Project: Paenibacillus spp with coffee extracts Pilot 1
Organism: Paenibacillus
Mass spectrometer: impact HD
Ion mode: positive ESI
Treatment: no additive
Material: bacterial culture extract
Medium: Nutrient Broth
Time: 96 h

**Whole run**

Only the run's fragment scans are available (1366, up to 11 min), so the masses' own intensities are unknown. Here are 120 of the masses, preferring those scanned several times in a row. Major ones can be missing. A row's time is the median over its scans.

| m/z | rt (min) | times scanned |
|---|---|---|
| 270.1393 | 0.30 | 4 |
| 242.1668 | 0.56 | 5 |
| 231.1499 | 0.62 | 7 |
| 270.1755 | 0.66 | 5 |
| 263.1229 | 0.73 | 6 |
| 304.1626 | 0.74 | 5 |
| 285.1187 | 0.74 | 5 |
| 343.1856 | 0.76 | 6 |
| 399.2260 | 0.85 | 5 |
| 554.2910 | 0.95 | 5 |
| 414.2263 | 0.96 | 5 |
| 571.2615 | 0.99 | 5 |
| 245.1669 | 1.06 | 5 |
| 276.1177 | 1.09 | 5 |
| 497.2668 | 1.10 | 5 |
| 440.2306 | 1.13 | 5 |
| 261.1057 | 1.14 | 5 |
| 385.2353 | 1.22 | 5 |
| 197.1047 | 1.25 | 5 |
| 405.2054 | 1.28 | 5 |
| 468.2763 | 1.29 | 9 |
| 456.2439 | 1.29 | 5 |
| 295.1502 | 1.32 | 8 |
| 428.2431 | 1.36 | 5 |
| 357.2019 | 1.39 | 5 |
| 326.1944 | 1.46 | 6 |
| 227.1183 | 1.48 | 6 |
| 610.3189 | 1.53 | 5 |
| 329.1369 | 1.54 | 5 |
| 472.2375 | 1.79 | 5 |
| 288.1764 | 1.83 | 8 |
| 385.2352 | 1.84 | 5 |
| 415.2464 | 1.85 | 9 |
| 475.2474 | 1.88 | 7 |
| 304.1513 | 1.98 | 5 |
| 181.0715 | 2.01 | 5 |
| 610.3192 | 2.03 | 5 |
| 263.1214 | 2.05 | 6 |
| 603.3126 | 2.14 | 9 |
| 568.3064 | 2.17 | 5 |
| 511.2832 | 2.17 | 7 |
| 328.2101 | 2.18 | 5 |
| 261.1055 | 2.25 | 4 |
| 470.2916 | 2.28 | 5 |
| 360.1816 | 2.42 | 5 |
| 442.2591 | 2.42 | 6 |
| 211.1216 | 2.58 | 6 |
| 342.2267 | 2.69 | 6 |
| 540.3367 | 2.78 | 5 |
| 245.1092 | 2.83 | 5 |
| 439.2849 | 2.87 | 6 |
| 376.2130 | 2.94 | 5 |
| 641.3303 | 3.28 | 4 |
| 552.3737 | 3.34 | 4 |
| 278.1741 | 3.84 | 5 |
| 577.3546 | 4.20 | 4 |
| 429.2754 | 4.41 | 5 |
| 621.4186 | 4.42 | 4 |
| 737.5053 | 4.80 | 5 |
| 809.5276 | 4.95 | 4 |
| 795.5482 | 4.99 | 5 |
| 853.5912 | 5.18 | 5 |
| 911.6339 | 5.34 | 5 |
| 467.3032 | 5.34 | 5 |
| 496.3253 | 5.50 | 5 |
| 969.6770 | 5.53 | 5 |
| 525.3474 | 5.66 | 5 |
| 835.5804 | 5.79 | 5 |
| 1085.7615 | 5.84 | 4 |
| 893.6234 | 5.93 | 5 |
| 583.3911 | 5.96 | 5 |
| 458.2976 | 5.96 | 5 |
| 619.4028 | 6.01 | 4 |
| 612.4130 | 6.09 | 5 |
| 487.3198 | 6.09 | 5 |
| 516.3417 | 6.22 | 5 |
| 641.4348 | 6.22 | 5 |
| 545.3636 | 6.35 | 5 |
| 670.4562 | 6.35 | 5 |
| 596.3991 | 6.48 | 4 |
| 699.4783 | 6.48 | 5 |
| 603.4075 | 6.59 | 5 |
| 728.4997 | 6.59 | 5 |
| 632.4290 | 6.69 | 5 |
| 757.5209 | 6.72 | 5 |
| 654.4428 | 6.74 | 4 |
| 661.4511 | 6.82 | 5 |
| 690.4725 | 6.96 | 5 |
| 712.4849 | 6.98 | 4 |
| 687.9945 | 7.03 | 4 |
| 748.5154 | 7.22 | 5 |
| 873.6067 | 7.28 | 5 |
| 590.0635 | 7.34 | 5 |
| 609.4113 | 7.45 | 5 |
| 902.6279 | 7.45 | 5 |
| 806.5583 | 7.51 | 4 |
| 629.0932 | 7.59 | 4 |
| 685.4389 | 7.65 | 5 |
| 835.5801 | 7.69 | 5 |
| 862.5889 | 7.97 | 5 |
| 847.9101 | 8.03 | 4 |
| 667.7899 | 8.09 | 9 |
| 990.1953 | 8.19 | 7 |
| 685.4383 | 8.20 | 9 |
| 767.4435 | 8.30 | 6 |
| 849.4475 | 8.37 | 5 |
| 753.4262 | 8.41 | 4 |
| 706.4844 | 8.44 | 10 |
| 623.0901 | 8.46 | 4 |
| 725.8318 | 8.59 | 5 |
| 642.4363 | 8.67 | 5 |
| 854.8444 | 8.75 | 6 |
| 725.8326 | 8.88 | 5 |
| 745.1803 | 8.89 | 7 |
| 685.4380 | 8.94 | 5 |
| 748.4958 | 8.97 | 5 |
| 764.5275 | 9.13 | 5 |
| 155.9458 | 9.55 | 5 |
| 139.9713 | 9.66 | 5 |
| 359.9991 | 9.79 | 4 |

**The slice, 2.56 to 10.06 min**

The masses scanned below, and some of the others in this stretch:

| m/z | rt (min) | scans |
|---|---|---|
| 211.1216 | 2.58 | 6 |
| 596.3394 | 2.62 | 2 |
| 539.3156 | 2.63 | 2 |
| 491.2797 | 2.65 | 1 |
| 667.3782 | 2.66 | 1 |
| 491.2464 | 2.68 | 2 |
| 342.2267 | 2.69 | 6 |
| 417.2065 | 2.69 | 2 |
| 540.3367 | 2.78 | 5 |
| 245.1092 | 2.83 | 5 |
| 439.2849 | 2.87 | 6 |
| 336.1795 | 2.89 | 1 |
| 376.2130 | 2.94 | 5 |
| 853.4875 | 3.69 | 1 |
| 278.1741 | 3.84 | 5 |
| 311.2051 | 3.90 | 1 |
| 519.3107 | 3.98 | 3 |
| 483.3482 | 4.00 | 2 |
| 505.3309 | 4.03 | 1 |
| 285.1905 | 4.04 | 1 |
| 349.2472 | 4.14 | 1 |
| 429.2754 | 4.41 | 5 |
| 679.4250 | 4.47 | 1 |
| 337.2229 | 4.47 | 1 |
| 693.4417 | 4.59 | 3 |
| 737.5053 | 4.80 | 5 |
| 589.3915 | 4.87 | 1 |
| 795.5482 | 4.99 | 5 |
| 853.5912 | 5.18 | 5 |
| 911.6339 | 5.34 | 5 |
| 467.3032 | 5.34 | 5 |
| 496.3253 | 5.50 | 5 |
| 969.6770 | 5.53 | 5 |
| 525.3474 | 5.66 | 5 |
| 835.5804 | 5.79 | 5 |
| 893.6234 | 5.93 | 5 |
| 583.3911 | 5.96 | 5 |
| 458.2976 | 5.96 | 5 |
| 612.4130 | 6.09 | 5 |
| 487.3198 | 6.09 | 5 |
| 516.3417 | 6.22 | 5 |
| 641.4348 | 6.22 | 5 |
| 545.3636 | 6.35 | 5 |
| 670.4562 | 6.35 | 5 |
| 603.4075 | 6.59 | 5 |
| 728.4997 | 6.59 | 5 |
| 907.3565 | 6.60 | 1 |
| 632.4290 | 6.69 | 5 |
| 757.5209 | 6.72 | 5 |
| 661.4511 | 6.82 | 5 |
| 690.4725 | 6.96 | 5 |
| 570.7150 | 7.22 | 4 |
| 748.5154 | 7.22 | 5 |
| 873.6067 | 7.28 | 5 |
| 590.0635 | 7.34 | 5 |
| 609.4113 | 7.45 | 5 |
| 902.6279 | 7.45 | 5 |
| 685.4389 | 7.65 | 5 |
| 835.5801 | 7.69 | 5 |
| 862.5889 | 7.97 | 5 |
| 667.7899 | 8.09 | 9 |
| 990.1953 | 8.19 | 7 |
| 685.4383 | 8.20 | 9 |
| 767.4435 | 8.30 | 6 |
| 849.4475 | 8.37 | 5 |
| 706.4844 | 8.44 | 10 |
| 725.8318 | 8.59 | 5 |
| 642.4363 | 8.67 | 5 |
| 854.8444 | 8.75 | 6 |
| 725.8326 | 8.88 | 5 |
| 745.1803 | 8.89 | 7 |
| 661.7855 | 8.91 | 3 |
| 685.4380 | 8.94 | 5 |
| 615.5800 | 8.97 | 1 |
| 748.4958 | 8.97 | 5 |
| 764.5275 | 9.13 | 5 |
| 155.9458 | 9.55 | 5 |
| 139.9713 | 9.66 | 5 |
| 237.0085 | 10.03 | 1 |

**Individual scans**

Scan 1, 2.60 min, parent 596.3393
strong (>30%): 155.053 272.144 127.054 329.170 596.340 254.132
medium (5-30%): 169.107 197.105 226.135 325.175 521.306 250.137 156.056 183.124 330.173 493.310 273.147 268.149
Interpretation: Precursor loses C2H5NO2 to 521.306. Small ions: 127.054 C10H7+.

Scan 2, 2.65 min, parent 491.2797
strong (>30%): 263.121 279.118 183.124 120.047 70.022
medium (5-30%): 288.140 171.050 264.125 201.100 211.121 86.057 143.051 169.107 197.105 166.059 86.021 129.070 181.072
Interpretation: Small ions: 129.070 C10H9+.

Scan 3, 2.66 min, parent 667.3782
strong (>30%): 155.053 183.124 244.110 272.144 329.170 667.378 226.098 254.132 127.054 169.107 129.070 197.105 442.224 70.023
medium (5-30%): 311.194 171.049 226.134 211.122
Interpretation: Small ions: 129.070 C10H9+, 127.054 C10H7+.

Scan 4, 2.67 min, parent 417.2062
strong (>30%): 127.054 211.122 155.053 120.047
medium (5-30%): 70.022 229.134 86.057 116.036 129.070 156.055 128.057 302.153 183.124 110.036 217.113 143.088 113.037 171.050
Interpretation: Small ions: 129.070 C10H9+, 127.054 C10H7+.

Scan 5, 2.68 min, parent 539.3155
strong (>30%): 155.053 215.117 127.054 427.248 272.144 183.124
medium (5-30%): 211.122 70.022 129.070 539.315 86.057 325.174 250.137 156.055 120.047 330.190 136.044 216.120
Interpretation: Small ions: 129.070 C10H9+, 127.054 C10H7+.

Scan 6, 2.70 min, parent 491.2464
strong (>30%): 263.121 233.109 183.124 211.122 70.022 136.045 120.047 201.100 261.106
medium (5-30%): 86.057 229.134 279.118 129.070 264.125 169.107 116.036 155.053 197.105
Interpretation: Small ions: 129.070 C10H9+.

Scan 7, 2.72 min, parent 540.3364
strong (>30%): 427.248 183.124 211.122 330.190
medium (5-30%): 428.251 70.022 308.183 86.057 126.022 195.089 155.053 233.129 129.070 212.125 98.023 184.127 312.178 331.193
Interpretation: Small ions: 129.070 C10H9+.

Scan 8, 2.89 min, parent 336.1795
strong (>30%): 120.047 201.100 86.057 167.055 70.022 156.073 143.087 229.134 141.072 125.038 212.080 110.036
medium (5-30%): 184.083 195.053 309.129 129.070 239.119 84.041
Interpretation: Small ions: 129.070 C10H9+.

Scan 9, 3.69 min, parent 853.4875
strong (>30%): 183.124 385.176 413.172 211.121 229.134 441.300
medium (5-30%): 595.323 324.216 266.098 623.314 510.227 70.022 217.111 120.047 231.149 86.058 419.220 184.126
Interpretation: No confident match or formula.

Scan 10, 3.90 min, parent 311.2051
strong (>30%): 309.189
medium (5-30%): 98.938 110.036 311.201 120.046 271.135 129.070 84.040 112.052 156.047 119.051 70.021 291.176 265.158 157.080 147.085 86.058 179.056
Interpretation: Tentative formulas, best first: C18H31O2S+, score 0.27.

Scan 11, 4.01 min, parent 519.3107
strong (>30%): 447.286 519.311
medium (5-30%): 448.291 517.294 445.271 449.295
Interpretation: Tentative composition C31H44NaO5+. This scan alone may not settle the call. Confidence 0.68.
Annotated peaks: 447.286 C28H40NaO3+; 519.311 C31H44NaO5+ (precursor)

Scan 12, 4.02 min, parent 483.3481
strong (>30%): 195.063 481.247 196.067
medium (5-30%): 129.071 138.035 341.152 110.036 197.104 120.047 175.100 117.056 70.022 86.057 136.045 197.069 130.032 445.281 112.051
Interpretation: Tentative composition C31H47O4+. This scan alone may not settle the call. Some main peaks are unassigned, so the spectrum may be mixed.

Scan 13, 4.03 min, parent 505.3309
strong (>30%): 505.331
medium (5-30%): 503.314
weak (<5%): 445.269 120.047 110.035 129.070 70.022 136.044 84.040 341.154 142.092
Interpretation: Tentative composition C31H46NaO4+. This ion alone may not settle the call.

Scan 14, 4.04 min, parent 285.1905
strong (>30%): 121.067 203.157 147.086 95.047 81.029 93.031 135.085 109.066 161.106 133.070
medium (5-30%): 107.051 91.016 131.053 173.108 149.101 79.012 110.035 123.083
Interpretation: Small ions: 110.035 C4H4N3O+.

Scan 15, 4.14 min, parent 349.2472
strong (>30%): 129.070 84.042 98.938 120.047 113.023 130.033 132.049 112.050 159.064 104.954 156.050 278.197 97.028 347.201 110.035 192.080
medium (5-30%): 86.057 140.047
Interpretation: Small ions: 129.070 C10H9+, 113.023 C5H5O3+.

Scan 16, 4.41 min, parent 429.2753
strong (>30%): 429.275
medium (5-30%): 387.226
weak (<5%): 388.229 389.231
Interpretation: Tentative composition C25H37N2O4+. Confidence 0.60.
Annotated peaks: 387.226 C22H31N2O4+; 429.275 C25H37N2O4+ (precursor)

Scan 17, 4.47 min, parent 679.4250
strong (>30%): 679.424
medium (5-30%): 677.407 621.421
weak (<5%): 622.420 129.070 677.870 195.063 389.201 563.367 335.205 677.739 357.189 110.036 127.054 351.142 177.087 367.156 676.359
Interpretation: Tentative composition C32H64NaO13+.

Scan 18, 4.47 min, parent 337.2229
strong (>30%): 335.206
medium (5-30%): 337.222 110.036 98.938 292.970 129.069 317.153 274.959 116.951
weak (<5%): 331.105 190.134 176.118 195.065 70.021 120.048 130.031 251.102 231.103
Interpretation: Tentative formulas, best first: C16H33O7+, score 0.41. Small ions: 129.069 C10H9+.

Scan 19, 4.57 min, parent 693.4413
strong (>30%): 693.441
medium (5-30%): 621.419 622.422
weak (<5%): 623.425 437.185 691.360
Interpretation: [M+Na]+ of C33H66O13; probably CCCCCCCCCCOCCOCCOCCOCCOCCOCCOCCOCCOCCOCCOCCC(=O)O or a near isomer. Confidence 0.71.

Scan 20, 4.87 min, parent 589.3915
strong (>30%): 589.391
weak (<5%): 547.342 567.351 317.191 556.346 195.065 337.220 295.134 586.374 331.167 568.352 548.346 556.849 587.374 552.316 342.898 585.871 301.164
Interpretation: Precursor loses C3H6 to 547.342.

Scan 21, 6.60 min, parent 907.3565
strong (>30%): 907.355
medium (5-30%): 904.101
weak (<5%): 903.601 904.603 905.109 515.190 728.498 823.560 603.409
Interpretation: Tentative composition C42H60NaO20+. This scan alone may not settle the call.

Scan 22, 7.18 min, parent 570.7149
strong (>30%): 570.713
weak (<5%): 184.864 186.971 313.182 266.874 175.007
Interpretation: Reads as inorganic or metal-containing ion. Confidence 0.65.

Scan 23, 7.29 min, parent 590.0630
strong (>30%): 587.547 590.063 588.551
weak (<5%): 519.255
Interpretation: Reads as inorganic or metal-containing ion. This scan alone may not settle the call. Confidence 0.78.

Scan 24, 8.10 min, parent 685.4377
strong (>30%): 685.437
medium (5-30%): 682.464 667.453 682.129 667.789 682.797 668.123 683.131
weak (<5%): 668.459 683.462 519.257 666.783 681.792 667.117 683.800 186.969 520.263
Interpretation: Tentative composition C42H63NaO4P+. This ion alone may not settle the call.

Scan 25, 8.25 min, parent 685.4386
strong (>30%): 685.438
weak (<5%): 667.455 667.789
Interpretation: The ion is C42H63NaO4P+. This ion alone may not settle the call.

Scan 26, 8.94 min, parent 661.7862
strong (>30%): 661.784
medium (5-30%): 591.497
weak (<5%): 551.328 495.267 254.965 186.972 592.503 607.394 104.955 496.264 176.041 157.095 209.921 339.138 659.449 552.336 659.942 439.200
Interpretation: Reads as inorganic or metal-containing ion. This scan alone may not settle the call. Confidence 0.78.

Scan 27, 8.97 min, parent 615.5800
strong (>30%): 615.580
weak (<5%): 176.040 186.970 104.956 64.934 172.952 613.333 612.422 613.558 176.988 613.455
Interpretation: Reads as inorganic or metal-containing ion. Confidence 0.80.

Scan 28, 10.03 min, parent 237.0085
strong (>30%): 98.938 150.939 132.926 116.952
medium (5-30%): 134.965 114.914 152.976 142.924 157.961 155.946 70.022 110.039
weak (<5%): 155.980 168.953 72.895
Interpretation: Reads as inorganic or metal-containing ion. Confidence 0.80.

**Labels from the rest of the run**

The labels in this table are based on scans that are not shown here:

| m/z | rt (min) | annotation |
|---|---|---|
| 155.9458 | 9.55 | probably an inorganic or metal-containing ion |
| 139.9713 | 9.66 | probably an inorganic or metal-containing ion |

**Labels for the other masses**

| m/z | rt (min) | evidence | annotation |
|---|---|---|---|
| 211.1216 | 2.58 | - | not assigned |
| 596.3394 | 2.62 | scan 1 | not assigned |
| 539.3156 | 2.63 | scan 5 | not assigned |
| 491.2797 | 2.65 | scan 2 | not assigned |
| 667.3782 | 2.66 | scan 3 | not assigned |
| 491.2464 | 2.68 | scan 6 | not assigned |
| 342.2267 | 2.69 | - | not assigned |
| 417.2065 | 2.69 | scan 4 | not assigned |
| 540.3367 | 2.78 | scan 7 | not assigned |
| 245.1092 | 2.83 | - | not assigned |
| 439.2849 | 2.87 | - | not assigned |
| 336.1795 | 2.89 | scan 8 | not assigned |
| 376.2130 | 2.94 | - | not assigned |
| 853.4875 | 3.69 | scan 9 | not assigned |
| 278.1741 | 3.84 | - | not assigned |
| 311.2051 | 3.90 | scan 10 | not assigned |
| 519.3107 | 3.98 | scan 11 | tentatively C31H44NaO5+ |
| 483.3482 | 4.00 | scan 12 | tentatively C31H47O4+ (the spectrum may be mixed) |
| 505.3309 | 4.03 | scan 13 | tentatively C31H46NaO4+ |
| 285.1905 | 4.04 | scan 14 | not assigned |
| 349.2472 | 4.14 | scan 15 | not assigned |
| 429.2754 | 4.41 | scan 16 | tentatively C25H37N2O4+ |
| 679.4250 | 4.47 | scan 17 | tentatively C32H64NaO13+ |
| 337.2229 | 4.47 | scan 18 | not assigned |
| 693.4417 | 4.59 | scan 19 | likely CCCCCCCCCCOCCOCCOCCOCCOCCOCCOCCOCCOCCOCCOCCC(=O)O or an isomer, C33H66O13 [M+Na]+, usually a lab contaminant |
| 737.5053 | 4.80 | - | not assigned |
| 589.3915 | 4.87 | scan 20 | not assigned |
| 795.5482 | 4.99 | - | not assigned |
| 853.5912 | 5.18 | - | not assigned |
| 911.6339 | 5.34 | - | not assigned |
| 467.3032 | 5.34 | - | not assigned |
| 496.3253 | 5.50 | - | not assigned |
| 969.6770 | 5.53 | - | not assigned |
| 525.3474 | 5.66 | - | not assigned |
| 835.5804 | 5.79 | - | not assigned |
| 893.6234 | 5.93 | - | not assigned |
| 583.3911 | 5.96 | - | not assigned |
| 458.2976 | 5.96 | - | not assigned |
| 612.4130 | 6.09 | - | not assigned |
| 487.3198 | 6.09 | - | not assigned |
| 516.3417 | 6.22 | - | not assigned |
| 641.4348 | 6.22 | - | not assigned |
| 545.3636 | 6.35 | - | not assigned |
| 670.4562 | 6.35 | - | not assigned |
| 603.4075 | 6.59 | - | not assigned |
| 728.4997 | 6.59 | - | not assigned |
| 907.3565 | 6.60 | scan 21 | tentatively C42H60NaO20+ |
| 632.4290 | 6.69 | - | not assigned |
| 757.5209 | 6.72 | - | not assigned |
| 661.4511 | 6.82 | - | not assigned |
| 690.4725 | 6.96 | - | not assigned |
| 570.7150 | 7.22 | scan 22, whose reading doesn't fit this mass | not assigned |
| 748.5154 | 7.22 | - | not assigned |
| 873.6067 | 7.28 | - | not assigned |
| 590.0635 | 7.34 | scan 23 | probably an inorganic or metal-containing ion |
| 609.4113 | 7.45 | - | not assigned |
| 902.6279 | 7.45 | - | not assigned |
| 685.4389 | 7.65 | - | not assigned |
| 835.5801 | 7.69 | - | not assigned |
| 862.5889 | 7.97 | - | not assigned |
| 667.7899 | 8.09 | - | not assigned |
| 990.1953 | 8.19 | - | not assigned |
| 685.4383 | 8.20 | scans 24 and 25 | tentatively C42H63NaO4P+ |
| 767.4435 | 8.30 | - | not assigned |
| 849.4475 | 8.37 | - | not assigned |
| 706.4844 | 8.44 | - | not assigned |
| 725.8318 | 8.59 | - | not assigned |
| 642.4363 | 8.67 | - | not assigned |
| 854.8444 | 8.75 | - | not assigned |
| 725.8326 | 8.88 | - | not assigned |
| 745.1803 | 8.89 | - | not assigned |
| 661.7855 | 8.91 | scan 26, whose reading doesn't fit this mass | not assigned |
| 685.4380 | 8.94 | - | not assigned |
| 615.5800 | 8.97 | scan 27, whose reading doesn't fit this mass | not assigned |
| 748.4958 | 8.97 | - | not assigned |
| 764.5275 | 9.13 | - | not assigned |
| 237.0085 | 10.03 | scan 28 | probably an inorganic or metal-containing ion |